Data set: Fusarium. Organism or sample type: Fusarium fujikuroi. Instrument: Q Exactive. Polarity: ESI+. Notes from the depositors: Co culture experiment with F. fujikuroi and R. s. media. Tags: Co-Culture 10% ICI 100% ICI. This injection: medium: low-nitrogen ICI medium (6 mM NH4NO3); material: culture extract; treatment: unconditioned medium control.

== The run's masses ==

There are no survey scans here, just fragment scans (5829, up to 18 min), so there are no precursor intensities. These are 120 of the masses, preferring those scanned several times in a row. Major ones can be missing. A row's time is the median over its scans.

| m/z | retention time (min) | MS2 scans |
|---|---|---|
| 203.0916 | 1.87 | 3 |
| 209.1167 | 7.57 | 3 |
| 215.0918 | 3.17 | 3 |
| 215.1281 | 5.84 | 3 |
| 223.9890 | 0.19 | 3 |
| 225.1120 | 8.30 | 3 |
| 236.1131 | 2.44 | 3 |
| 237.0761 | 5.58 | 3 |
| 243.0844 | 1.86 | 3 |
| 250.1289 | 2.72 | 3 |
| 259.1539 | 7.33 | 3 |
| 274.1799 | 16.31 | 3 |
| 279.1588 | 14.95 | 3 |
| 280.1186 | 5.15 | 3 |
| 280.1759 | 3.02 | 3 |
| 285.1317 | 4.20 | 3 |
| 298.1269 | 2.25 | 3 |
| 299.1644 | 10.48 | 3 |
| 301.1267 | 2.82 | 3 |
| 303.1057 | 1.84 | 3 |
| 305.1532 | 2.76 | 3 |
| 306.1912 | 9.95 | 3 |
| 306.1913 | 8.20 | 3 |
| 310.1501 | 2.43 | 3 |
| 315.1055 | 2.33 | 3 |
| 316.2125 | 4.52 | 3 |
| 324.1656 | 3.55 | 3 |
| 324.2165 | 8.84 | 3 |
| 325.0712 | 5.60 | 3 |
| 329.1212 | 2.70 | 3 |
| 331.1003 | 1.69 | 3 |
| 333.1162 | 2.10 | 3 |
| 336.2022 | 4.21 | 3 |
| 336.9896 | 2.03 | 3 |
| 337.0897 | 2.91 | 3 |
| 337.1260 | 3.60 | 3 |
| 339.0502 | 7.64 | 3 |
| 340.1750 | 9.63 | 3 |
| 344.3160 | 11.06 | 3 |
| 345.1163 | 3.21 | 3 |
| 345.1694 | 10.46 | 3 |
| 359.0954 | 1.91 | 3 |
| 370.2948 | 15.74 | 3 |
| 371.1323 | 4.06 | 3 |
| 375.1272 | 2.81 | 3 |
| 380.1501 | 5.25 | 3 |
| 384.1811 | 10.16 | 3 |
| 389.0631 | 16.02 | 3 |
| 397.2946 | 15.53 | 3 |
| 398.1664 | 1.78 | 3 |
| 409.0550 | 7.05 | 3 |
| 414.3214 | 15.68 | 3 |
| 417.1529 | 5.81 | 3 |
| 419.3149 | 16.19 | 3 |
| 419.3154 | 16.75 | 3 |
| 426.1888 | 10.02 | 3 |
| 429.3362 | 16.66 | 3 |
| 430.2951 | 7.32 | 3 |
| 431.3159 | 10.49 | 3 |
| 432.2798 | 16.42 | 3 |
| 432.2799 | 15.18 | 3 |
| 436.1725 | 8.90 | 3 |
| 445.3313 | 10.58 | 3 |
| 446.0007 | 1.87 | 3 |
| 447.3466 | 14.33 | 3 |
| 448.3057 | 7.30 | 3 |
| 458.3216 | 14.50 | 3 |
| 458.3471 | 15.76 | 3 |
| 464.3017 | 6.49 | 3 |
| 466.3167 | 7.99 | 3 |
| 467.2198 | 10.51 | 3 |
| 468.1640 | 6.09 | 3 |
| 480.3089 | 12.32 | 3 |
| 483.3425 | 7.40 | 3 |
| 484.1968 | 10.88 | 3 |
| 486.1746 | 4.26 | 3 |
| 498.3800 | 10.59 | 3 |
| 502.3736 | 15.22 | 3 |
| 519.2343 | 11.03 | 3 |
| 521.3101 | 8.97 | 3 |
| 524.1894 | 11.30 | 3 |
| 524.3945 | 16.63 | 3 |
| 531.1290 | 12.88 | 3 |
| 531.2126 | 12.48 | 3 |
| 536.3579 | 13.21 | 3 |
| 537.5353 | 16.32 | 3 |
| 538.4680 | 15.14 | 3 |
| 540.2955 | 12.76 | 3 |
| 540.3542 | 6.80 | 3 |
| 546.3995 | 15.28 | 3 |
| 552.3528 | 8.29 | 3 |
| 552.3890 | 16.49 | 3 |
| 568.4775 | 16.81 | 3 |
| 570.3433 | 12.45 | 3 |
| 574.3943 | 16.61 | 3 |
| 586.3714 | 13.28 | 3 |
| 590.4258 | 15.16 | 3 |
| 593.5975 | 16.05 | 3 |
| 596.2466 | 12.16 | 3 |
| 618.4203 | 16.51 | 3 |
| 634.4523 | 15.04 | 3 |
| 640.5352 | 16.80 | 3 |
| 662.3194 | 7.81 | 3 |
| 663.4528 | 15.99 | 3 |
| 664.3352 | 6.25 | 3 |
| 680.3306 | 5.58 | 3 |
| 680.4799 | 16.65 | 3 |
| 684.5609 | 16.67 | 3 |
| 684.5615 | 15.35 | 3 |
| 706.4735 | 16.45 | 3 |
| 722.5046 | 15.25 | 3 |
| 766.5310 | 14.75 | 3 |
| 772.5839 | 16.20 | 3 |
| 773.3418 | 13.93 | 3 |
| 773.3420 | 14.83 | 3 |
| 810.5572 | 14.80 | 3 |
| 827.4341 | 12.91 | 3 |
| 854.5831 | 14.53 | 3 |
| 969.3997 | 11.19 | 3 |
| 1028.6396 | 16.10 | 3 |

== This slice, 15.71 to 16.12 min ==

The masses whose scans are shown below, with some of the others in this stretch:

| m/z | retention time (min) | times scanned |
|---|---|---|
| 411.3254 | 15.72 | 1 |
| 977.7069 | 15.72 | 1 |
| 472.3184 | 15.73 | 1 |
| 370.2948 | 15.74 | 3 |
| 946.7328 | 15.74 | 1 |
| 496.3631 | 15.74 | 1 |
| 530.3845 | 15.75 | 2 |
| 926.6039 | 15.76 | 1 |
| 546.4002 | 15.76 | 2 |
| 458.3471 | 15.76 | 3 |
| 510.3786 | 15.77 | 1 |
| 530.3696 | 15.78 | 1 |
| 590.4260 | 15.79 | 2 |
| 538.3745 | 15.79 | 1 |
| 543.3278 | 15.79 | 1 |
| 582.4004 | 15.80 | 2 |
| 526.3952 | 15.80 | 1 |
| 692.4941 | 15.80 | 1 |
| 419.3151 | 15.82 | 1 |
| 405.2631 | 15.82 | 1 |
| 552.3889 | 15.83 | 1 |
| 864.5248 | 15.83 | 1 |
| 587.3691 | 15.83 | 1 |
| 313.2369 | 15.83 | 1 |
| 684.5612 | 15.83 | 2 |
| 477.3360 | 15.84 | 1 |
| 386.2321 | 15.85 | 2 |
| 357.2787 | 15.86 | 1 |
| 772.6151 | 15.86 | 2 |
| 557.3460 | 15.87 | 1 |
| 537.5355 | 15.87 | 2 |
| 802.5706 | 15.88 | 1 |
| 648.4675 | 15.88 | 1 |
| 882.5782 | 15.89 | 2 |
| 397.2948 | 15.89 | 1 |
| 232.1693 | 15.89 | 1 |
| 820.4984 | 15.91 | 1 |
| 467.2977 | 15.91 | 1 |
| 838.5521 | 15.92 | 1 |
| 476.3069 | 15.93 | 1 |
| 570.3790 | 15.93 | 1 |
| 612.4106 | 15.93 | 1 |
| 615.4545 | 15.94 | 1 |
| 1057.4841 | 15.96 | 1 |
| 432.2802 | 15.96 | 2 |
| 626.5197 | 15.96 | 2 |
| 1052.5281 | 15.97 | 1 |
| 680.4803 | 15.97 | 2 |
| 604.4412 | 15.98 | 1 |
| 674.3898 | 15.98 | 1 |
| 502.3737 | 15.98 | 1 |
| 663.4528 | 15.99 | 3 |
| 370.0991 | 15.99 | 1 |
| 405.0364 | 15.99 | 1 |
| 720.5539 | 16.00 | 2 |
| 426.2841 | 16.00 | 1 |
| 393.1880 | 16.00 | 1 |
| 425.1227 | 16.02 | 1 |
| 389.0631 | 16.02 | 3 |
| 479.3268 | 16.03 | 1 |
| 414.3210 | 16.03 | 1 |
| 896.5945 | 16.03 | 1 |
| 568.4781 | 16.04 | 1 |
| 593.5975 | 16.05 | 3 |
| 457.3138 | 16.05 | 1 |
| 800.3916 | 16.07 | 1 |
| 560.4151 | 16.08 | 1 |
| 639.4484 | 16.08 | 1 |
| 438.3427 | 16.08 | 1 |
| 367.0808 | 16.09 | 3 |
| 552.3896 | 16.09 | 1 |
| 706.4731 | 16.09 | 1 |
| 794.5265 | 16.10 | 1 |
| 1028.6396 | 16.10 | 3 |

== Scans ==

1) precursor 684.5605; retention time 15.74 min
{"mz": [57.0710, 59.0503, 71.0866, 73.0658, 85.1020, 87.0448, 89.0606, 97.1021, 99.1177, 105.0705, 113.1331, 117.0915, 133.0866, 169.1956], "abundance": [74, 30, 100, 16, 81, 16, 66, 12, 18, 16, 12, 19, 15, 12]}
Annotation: Ion C36H78NO10+, likely [M+NH4]+ of C36H74O10; structure open. Estimated probability 0.98.
Fragment ions: 57.0710 C4H9+ | 59.0503 C3H7O+ | 71.0866 C5H11+ | 73.0658 C4H9O+ | 85.1020 C6H13+ | 87.0448 C4H7O2+ | 97.1021 C7H13+ | 99.1177 C7H15+ | 105.0705 C8H9+ | 113.1331 C8H17+ | 117.0915 C6H13O2+ | 169.1956 C12H25+
Structure candidates for C36H74O10 [M+NH4]+, most likely first: CCCCCCCCCCCCOCC(C)OCC(C)OCC(C)OCC(C)OCC(C)OCC(C)OCCOCCOCCO 0.23 | CCCCCCCCCCCCCCCCCCOCCOCCOCCOCCOCCOCCOCCOCCOCCO 0.06 | CCCCCCCCCCCCCCOCC(C)OCC(C)OCC(C)OCC(C)OCCOCCOCCOCCOCCO 0.04 | none of these 0.67

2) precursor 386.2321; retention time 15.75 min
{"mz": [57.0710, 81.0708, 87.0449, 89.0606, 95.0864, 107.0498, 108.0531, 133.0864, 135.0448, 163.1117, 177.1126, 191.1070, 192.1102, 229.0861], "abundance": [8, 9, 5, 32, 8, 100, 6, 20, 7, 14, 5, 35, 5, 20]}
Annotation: Ion C23H32NO4+, likely [M+NH4]+ of C23H28O4; structure open. Estimated probability 0.94.
Fragment ions: 57.0710 C4H9+ | 81.0708 C6H9+ | 87.0449 C4H7O2+ | 95.0864 C7H11+ | 107.0498 C7H7O+ | 135.0448 C8H7O2+ | 163.1117 C11H15O+ | 191.1070 C12H15O2+ loss of C11H17NO2 | 229.0861 C14H13O3+ loss of C9H19NO
Structure candidates for C23H28O4 [M+NH4]+, most likely first: CC(C)(C)c1cc(C=O)cc(Cc2cc(C=O)cc(C(C)(C)C)c2O)c1O 0.10 | CC(C)(C)c1cc(Cc2cc(C=O)c(O)c(C(C)(C)C)c2)cc(C=O)c1O 0.05 | none of these 0.85

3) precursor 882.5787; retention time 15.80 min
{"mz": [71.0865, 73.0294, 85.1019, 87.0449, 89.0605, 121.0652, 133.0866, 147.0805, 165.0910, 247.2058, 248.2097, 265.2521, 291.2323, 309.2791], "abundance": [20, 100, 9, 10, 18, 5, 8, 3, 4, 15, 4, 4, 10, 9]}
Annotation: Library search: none. Formula: undetermined. By mass alone: 133.0866 C6H13O3+, 121.0652 C8H9O+, 89.0605 C4H9O2+, 87.0449 C4H7O2+, 85.1019 C6H13+, 73.0294 C3H5O2+, 71.0865 C5H11+. Often a marker: 89.0605 (polyethylene glycol unit); isomers are possible.

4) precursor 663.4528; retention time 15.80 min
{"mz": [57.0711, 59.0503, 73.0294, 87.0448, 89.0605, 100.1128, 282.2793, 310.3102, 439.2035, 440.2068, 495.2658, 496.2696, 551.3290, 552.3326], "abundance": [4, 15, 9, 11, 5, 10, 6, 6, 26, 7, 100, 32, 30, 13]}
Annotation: Likely Tris(2,4-di-tert-butylphenyl)phosphate, CC(C)(C)c1ccc(OP(=O)(Oc2ccc(C(C)(C)C)cc2C(C)(C)C)Oc2ccc(C(C)(C)C)cc2C(C)(C)C)c(C(C)(C)C)c1 (C42H63O4P, [M+H]+). Estimated probability 0.80. Likely class: Organic phosphoric acids and derivatives.
Fragment ions: 59.0503 C3H7O+ | 439.2035 C26H32O4P+ | 495.2658 C30H40O4P+ loss of C12H24 | 551.3290 C34H48O4P+ loss of C8H16
Structure candidates for C42H63O4P [M+H]+, most likely first: Tris(2,4-di-tert-butylphenyl)phosphate, CC(C)(C)c1ccc(OP(=O)(Oc2ccc(C(C)(C)C)cc2C(C)(C)C)Oc2ccc(C(C)(C)C)cc2C(C)(C)C)c(C(C)(C)C)c1 0.80 | none of these 0.20

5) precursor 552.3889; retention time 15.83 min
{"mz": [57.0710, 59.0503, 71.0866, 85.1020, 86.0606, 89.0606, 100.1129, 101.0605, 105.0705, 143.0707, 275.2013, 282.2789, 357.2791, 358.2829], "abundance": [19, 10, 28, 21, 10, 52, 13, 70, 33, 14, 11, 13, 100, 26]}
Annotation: Ion C31H54NO7+, likely [M+NH4]+ of C31H50O7; structure open. Estimated probability 0.81.
Fragment ions: 57.0710 C4H9+ | 59.0503 C3H7O+ | 71.0866 C5H11+ | 85.1020 C6H13+ | 101.0605 C5H9O2+ | 105.0705 C8H9+ | 143.0707 C7H11O3+ | 275.2013 C18H27O2+ | 282.2789 C18H36NO+ | 357.2791 C24H37O2+ loss of C7H17NO5
Structure candidates for C31H50O7 [M+NH4]+, most likely first: CC(CCC(=O)O)C1CCC2C3C(O)CC4CC(OC(=O)CCCCCC(=O)O)CCC4(C)C3CCC12C (in silico) 0.05 | CC(CCC(=O)O)C1CCC2C3CCC4CC(OC(=O)CCCCCC(=O)O)CCC4(C)C3CC(O)C12C (in silico) 0.05 | none of these 0.90

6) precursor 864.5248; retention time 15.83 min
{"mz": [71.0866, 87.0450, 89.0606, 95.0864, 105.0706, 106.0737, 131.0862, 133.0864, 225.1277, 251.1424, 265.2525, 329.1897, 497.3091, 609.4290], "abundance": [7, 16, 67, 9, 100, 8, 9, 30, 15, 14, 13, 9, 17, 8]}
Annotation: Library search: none. Formula: undetermined. By mass alone: 133.0864 C6H13O3+, 131.0862 C10H11+, 105.0706 C8H9+, 95.0864 C7H11+, 89.0606 C4H9O2+, 87.0450 C4H7O2+, 71.0866 C5H11+. Often a marker: 133.0864 (polyethylene glycol unit), 89.0606 (polyethylene glycol unit); isomers are possible.

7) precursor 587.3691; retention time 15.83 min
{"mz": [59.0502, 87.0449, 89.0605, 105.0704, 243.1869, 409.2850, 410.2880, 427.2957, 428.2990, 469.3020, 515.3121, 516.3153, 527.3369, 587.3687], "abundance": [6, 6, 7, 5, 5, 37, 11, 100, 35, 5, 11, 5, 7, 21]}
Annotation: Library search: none. Formula: undetermined. By mass alone: 89.0605 C4H9O2+, 87.0449 C4H7O2+.

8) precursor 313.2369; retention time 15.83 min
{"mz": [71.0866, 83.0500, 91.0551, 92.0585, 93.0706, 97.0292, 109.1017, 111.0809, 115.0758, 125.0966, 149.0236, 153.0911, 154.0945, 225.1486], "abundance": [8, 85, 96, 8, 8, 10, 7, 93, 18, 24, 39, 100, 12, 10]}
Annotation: Ion C18H33O4+, likely [M+H]+ of C18H32O4; structure open. Estimated probability 0.81.
Fragment ions: 71.0866 C5H11+ | 83.0500 C5H7O+ | 91.0551 C7H7+ | 93.0706 C7H9+ | 97.0292 C5H5O2+ | 109.1017 C8H13+ | 111.0809 C7H11O+ | 115.0758 C6H11O2+ loss of C12H22O2 | 125.0966 C8H13O+ loss of C10H20O3 | 153.0911 C9H13O2+ loss of C9H20O2 | 225.1486 C13H21O3+ loss of C5H12O

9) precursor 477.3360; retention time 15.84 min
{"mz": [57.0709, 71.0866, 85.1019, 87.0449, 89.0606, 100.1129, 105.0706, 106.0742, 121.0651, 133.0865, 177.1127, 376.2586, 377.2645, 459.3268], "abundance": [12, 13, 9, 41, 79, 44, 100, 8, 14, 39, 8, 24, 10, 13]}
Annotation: Ion C32H45O3+, likely [M+H-2H2O]+ of C32H48O5; structure open. Estimated probability 0.76.
Fragment ions: 57.0709 C4H9+ | 71.0866 C5H11+ | 85.1019 C6H13+ | 87.0449 C4H7O2+ | 105.0706 C8H9+ | 121.0651 C8H9O+ | 459.3268 C32H43O2+ loss of H2O
Structure candidates for C32H48O5 [M+H-2H2O]+, most likely first: Cc1ccc(COC(=O)CCC(C)C2CCC3C4C(O)CC5CC(O)CCC5(C)C4CC(O)C23C)cc1 0.15 | CC(CCC(=O)OCCc1ccccc1)C1CCC2C3C(O)CC4CC(O)CCC4(C)C3CC(O)C12C (in silico) 0.07 | none of these 0.78

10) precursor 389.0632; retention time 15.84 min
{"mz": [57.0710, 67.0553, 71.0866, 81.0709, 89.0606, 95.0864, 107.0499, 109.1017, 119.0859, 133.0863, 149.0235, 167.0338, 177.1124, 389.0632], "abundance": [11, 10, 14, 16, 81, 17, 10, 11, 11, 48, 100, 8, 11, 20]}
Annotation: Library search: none. Candidate ion formulas, none certain: C15H18O10P+, score 0.29. By mass alone: 133.0863 C6H13O3+, 119.0859 C9H11+, 109.1017 C8H13+, 107.0499 C7H7O+, 95.0864 C7H11+, 89.0606 C4H9O2+, 81.0709 C6H9+. Often a marker: 133.0863 (polyethylene glycol unit), 89.0606 (polyethylene glycol unit); isomers are possible.

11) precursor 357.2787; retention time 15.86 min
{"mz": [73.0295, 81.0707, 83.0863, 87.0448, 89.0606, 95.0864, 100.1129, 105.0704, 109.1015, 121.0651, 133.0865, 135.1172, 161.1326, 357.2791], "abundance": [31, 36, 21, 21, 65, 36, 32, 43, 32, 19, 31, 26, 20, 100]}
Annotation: Ion formula C24H37O2+; adduct and structure open. Estimated probability 1.00.
Fragment ions: 73.0295 C3H5O2+ | 81.0707 C6H9+ | 83.0863 C6H11+ | 87.0448 C4H7O2+ | 95.0864 C7H11+ | 105.0704 C8H9+ | 109.1015 C8H13+ | 121.0651 C8H9O+ | 135.1172 C10H15+ | 161.1326 C12H17+ loss of C12H20O2 | 357.2791 C24H37O2+ (precursor)

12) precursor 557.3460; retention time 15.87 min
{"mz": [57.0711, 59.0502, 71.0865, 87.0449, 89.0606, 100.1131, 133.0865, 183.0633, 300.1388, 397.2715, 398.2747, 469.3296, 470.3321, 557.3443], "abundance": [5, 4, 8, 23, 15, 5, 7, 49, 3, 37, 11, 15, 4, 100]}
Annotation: Elutes with scan 5, and the two masses fit one molecule, C31H50O7, as [M+NH4]+ there and [M+Na]+ here. So this ion is probably C31H50NaO7+.
Fragment ions: 57.0711 C4H9+ | 59.0502 C3H7O+ | 71.0865 C5H11+ | 87.0449 C4H7O2+ | 183.0633 C7H12NaO4+ | 397.2715 C24H38NaO3+ loss of C7H12O4 | 469.3296 C28H46NaO4+ loss of C3H4O3 | 557.3443 C31H50NaO7+ (precursor)
Structure candidates for C31H50O7 [M+Na]+, most likely first: CC(CCC(=O)O)C1CCC2C3CCC4CC(OC(=O)CCCCCC(=O)O)CCC4(C)C3CC(O)C12C (in silico) 0.07 | CC(CCC(=O)O)C1CCC2C3C(O)CC4CC(OC(=O)CCCCCC(=O)O)CCC4(C)C3CCC12C (in silico) 0.04 | none of these 0.89

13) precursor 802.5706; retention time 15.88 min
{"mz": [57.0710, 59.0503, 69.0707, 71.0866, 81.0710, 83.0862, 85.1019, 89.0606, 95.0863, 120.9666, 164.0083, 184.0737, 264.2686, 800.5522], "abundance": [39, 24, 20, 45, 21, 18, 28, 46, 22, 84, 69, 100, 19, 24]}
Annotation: Best ion formula, uncertain: C45H82NNaO7P+. Estimated probability 0.77.
Fragment ions: 57.0710 C4H9+ | 59.0503 C3H7O+ | 69.0707 C5H9+ | 71.0866 C5H11+ | 81.0710 C6H9+ | 83.0862 C6H11+ | 85.1019 C6H13+ | 95.0863 C7H11+ | 164.0083 C2H8NNaO4P+ | 264.2686 C18H34N+

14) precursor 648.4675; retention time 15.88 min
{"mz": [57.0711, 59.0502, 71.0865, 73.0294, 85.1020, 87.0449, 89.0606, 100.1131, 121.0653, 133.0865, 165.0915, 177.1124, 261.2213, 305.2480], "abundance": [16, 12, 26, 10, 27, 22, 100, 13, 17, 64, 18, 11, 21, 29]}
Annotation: Ion formula C34H66NO10+; adduct and structure open. Estimated probability 0.97. Likely class: Phenol ethers.
Fragment ions: 59.0502 C3H7O+ | 71.0865 C5H11+ | 73.0294 C3H5O2+ | 85.1020 C6H13+ | 87.0449 C4H7O2+ | 121.0653 C8H9O+ | 165.0915 C10H13O2+ | 261.2213 C18H29O+ | 305.2480 C20H33O2+

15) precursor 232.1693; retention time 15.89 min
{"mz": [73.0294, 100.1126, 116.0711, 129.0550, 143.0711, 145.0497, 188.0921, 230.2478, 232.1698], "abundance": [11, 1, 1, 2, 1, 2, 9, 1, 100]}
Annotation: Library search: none. Formula: undetermined. By mass alone: 100.1126 C6H14N+.

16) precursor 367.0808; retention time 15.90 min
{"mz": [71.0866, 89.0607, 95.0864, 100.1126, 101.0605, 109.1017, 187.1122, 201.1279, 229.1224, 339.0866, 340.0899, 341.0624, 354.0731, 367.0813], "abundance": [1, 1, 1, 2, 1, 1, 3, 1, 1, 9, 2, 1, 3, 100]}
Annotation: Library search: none. Formula: undetermined. Losses from the precursor: CO to 339.0866. By mass alone: 109.1017 C8H13+, 101.0605 C5H9O2+, 100.1126 C6H14N+, 95.0864 C7H11+, 89.0607 C4H9O2+.

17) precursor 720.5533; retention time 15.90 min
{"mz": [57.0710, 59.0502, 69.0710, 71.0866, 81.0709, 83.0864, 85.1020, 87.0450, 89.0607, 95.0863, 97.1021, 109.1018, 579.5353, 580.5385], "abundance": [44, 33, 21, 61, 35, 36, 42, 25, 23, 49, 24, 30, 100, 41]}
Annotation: Ion formula C39H79NO8P+; adduct and structure open. Estimated probability 1.00. Likely class: Glycerophospholipids.
Fragment ions: 57.0710 C4H9+ | 59.0502 C3H7O+ | 69.0710 C5H9+ | 71.0866 C5H11+ | 81.0709 C6H9+ | 83.0864 C6H11+ | 85.1020 C6H13+ | 87.0450 C4H7O2+ | 95.0863 C7H11+ | 97.1021 C7H13+ | 109.1018 C8H13+ | 579.5353 C37H71O4+ loss of C2H8NO4P

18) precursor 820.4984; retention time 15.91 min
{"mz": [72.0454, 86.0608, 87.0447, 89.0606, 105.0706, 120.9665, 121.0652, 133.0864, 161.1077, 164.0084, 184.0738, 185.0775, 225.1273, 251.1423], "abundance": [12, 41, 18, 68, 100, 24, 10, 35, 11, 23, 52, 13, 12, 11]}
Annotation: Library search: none. Formula: undetermined. By mass alone: 161.1077 C10H13N2+, 133.0864 C6H13O3+, 121.0652 C8H9O+, 105.0706 C8H9+, 89.0606 C4H9O2+, 87.0447 C4H7O2+, 86.0608 C4H8NO+, 72.0454 C3H6NO+. Often a marker: 133.0864 (polyethylene glycol unit), 89.0606 (polyethylene glycol unit); isomers are possible.

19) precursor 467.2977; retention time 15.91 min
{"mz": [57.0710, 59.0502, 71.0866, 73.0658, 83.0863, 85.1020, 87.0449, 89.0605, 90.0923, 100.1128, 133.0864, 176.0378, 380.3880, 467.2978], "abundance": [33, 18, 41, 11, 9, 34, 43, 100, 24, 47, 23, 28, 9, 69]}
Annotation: Ion C24H44NaO7+, likely [M+Na]+ of C24H44O7; structure open. Another ion of the same compound would help confirm this. Estimated probability 0.82.
Fragment ions: 57.0710 C4H9+ | 59.0502 C3H7O+ | 71.0866 C5H11+ | 73.0658 C4H9O+ | 83.0863 C6H11+ | 85.1020 C6H13+ | 87.0449 C4H7O2+ | 467.2978 C24H44NaO7+ (precursor)

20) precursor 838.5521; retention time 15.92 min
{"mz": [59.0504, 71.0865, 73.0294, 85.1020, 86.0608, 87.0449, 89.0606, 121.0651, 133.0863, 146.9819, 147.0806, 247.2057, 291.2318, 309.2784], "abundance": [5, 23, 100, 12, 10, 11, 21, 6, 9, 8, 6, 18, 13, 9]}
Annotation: [M+NH4]+ of C42H76O15; a weak lead is CCCCCCCCCc1ccc(OCCOCCOCCOCCOCCOCCOCCOCCOCCOCCOCCOCCOCCC(=O)O)cc1 or something close to it. Estimated probability 0.51.
Fragment ions: 71.0865 C5H11+ | 73.0294 C3H5O2+ | 85.1020 C6H13+ | 87.0449 C4H7O2+ | 89.0606 C4H9O2+ | 121.0651 C8H9O+ | 133.0863 C6H13O3+ | 147.0806 C10H11O+ | 247.2057 C17H27O+ | 291.2318 C19H31O2+ | 309.2784 C20H37O2+
Structure candidates for C42H76O15 [M+NH4]+, most likely first: CCCCCCCCCc1ccc(OCCOCCOCCOCCOCCOCCOCCOCCOCCOCCOCCOCCOCCC(=O)O)cc1 0.35 | CCCCCCCCCc1ccc(OCCOCCOCCOCCOCCOCCOCCOCCOCCOCCOCCOCCOCC(=O)OC)cc1 0.05 | none of these 0.60

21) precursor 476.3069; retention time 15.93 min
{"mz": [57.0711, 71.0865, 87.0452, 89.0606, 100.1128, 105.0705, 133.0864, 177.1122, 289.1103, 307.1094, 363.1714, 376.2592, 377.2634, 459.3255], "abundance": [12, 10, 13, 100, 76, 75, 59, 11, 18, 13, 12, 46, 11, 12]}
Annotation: Ion formula C20H46NO11+; adduct and structure open. Estimated probability 0.91.
Fragment ions: 71.0865 C5H11+ | 87.0452 C4H7O2+ | 89.0606 C4H9O2+ | 105.0705 C8H9+ | 133.0864 C6H13O3+ | 177.1122 C8H17O4+

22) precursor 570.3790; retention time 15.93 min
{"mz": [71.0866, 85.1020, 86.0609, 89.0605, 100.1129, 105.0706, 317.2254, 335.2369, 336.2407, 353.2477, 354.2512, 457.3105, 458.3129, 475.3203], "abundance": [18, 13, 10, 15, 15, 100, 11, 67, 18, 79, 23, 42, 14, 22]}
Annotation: Ion C34H52NO6+, likely [M+NH4]+ of C34H48O6; structure open. Estimated probability 0.99.
Fragment ions: 71.0866 C5H11+ | 85.1020 C6H13+ | 105.0706 C8H9+ | 335.2369 C24H31O+ | 353.2477 C24H33O2+ | 457.3105 C32H41O2+ | 475.3203 C32H43O3+

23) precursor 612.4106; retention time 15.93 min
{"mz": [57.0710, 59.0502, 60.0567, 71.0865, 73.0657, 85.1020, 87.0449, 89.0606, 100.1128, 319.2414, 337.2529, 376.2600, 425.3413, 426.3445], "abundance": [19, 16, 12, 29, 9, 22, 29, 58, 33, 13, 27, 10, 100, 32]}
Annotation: Best ion formula, uncertain: C31H59NNaO9+. Another ion of the same compound would help confirm this. Estimated probability 0.51.
Fragment ions: 57.0710 C4H9+ | 59.0502 C3H7O+ | 71.0865 C5H11+ | 73.0657 C4H9O+ | 85.1020 C6H13+ | 87.0449 C4H7O2+ | 100.1128 C6H14N+ | 425.3413 C29H45O2+

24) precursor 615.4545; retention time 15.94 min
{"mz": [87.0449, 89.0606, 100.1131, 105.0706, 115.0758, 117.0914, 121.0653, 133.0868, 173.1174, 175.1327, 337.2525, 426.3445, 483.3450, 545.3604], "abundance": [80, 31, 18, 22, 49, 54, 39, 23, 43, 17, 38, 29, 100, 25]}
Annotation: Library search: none. Formula: undetermined. By mass alone: 133.0868 C6H13O3+, 121.0653 C8H9O+, 117.0914 C6H13O2+, 115.0758 C6H11O2+, 105.0706 C8H9+, 100.1131 C6H14N+, 89.0606 C4H9O2+, 87.0449 C4H7O2+. Often a marker: 133.0868 (polyethylene glycol unit), 89.0606 (polyethylene glycol unit); isomers are possible.

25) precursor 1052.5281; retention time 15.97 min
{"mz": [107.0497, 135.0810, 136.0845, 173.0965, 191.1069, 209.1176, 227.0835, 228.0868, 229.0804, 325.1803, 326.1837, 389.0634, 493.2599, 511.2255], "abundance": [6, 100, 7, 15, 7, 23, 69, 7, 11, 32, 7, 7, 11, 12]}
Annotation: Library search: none. Formula: undetermined. By mass alone: 135.0810 C9H11O+, 107.0497 C7H7O+.

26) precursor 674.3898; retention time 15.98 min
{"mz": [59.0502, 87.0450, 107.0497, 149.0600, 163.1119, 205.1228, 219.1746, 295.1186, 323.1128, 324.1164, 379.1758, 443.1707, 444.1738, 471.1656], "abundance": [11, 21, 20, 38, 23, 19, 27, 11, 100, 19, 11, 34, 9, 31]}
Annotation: Ion C37H56NO10+, likely [M+NH4]+ of C37H52O10; structure open. Estimated probability 0.94. Likely class: Benzene and substituted derivatives.
Fragment ions: 59.0502 C3H7O+ | 87.0450 C4H7O2+ | 107.0497 C7H7O+ | 149.0600 C9H9O2+ | 163.1119 C11H15O+ | 205.1228 C13H17O2+ | 219.1746 C15H23O+ | 295.1186 C15H19O6+ | 323.1128 C16H19O7+ | 379.1758 C20H27O7+ | 443.1707 C24H27O8+

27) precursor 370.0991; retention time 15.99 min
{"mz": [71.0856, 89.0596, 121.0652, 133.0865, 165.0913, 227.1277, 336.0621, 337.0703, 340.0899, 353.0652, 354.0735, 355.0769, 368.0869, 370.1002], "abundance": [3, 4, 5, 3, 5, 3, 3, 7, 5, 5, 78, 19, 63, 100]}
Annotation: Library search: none. Formula: undetermined. By mass alone: 121.0652 C8H9O+, 89.0596 C4H9O2+.

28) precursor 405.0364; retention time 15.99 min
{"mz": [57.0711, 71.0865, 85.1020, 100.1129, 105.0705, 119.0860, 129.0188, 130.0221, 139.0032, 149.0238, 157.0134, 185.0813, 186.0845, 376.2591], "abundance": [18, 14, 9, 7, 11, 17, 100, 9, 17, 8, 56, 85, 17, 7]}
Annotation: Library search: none. Formula: undetermined. By mass alone: 129.0188 C5H5O4+, 119.0860 C9H11+, 105.0705 C8H9+, 100.1129 C6H14N+, 85.1020 C6H13+, 71.0865 C5H11+.

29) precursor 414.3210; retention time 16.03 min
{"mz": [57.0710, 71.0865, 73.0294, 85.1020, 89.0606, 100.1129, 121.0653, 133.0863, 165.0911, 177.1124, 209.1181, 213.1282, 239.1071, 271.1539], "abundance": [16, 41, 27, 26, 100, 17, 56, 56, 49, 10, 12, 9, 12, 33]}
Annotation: Ion formula C23H44NO5+; adduct and structure open. Estimated probability 1.00.
Fragment ions: 57.0710 C4H9+ | 71.0865 C5H11+ | 73.0294 C3H5O2+ | 85.1020 C6H13+ | 121.0653 C8H9O+ | 165.0911 C10H13O2+ | 209.1181 C12H17O3+ | 213.1282 C15H17O+ | 271.1539 C14H23O5+ loss of C9H21N

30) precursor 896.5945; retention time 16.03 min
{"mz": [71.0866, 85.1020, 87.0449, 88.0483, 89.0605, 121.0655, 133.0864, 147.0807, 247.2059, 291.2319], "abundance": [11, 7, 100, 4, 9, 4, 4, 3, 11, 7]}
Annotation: Ion C45H86NO16+, likely [M+NH4]+ of C45H82O16; structure open. Estimated probability 0.91.
Fragment ions: 71.0866 C5H11+ | 85.1020 C6H13+ | 87.0449 C4H7O2+ | 89.0605 C4H9O2+ | 133.0864 C6H13O3+ | 247.2059 C17H27O+ | 291.2319 C19H31O2+
Structure candidates for C45H82O16 [M+NH4]+, most likely first: CCCCCCCCCc1ccc(OCCOCCOCCOCCOCCOCCOCCOCCOCCOCCOCCOCCOCCOCCOC(C)=O)cc1 (in silico) 0.22 | none of these 0.78

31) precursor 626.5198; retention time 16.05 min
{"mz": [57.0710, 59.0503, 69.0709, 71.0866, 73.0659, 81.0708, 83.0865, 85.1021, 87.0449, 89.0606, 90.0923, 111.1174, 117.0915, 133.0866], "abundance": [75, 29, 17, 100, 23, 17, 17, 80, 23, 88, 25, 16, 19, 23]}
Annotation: Ion formula C33H72NO9+; adduct and structure open. Estimated probability 0.96. Likely class: Organooxygen compounds.
Fragment ions: 57.0710 C4H9+ | 59.0503 C3H7O+ | 69.0709 C5H9+ | 71.0866 C5H11+ | 73.0659 C4H9O+ | 81.0708 C6H9+ | 83.0865 C6H11+ | 85.1021 C6H13+ | 87.0449 C4H7O2+ | 111.1174 C8H15+ | 117.0915 C6H13O2+

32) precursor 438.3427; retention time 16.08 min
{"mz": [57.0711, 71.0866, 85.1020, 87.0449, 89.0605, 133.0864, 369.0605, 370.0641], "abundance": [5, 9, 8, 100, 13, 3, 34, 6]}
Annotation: [M+NH4]+ of C22H44O7; a weak lead is CCCCCCCCCCOCCOCCOCCOCCOCCOC(C)=O or something close to it. Estimated probability 0.65.
Fragment ions: 71.0866 C5H11+ | 85.1020 C6H13+ | 87.0449 C4H7O2+ | 89.0605 C4H9O2+

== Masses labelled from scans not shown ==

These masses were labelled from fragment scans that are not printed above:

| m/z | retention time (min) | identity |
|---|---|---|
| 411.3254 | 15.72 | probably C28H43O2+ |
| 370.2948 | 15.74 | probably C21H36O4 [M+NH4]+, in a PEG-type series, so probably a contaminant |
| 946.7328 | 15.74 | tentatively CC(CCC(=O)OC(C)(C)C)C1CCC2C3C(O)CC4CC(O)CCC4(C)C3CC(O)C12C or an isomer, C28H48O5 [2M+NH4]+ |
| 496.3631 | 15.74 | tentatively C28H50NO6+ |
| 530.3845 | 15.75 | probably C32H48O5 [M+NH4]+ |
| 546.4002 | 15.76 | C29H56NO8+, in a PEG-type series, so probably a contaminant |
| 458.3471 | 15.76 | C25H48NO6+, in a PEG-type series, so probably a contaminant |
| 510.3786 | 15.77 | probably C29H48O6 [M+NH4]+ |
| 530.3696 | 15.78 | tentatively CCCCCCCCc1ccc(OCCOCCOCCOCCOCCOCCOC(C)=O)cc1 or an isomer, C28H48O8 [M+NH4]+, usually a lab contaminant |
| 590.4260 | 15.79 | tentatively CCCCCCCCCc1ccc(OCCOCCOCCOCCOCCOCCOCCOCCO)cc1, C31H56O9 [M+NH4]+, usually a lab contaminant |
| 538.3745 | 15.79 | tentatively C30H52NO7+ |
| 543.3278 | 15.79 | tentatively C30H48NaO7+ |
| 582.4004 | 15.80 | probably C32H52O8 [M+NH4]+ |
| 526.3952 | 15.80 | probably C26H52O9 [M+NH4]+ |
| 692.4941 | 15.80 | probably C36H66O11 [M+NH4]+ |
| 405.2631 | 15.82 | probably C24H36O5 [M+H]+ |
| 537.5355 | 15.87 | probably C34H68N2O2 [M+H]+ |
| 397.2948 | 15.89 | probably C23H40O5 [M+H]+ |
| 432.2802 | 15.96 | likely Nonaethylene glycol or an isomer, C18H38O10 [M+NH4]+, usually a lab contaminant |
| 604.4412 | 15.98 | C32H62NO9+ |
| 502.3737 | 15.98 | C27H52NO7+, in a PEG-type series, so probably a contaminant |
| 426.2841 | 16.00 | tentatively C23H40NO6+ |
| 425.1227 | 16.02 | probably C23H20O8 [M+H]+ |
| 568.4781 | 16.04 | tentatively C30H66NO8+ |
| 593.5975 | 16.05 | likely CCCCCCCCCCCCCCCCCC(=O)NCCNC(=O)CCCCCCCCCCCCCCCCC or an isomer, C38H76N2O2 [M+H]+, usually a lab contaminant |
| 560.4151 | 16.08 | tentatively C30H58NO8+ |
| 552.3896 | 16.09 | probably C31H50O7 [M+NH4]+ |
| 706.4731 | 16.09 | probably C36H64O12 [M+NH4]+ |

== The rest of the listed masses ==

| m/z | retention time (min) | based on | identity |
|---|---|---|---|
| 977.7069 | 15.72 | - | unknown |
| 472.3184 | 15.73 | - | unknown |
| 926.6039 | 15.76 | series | likely an ethoxylated polymer, in a series with steps of C2H4O |
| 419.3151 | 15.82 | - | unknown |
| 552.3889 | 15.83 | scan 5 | probably C31H50O7 [M+NH4]+ |
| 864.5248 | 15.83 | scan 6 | unknown |
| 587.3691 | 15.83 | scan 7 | unknown |
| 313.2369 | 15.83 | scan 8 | probably C18H32O4 [M+H]+ |
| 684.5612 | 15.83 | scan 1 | probably C36H74O10 [M+NH4]+ |
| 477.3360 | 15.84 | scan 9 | probably C32H48O5 [M+H-2H2O]+ |
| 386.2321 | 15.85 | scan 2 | probably C23H28O4 [M+NH4]+ |
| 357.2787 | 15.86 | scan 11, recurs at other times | C24H37O2+ (perhaps background, or a peak's tail) |
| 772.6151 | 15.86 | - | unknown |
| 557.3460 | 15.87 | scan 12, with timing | probably [M+Na]+ of the molecule that gives 552.3889 (C31H50O7) |
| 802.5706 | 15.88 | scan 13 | tentatively C45H82NNaO7P+ |
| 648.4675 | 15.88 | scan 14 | C34H66NO10+ |
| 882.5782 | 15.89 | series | likely an ethoxylated polymer, in a series with steps of C2H4O |
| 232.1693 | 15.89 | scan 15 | unknown |
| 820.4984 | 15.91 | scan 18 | unknown |
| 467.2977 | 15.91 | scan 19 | probably C24H44O7 [M+Na]+ |
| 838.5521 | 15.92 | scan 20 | tentatively CCCCCCCCCc1ccc(OCCOCCOCCOCCOCCOCCOCCOCCOCCOCCOCCOCCOCCC(=O)O)cc1 or an isomer, C42H76O15 [M+NH4]+, usually a lab contaminant |
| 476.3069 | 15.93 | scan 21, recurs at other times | C20H46NO11+ (perhaps background, or a peak's tail) |
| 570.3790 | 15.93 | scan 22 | probably C34H48O6 [M+NH4]+ |
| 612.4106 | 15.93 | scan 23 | tentatively C31H59NNaO9+ |
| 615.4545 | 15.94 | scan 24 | unknown |
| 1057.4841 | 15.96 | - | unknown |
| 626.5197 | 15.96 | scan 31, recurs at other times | C33H72NO9+ (perhaps background, or a peak's tail) |
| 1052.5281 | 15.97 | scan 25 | unknown |
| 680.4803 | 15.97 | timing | probably [M+NH4]+ of the molecule that gives 663.4528 (likely Tris(2,4-di-tert-butylphenyl)phosphate), usually a lab contaminant |
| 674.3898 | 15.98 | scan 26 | probably C37H52O10 [M+NH4]+ |
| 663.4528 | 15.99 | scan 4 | likely Tris(2,4-di-tert-butylphenyl)phosphate, C42H63O4P [M+H]+, usually a lab contaminant |
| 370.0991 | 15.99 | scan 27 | unknown |
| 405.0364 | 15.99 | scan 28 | unknown |
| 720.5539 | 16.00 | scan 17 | C39H79NO8P+ |
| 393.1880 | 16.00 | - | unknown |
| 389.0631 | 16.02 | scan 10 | unknown |
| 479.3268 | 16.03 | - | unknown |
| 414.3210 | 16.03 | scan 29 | C23H44NO5+, in a PEG-type series, so probably a contaminant |
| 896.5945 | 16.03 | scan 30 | probably C45H82O16 [M+NH4]+ |
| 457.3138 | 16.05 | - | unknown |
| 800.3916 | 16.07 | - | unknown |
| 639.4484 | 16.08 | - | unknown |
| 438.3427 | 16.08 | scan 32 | tentatively CCCCCCCCCCOCCOCCOCCOCCOCCOC(C)=O or an isomer, C22H44O7 [M+NH4]+, usually a lab contaminant |
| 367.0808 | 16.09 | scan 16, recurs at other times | unknown (perhaps background, or a peak's tail) |
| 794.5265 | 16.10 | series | likely an ethoxylated polymer, in a series with steps of C2H4O |
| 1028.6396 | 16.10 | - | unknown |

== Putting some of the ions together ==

- At 15.83 min, 2 masses probably come from one molecule, C31H50O7: 552.3889 [M+NH4]+ and 557.3460 [M+Na]+.
- At 15.99 min, 2 masses probably come from one molecule, likely Tris(2,4-di-tert-butylphenyl)phosphate (C42H63O4P), usually a lab contaminant: 663.4528 [M+H]+ and 680.4803 [M+NH4]+.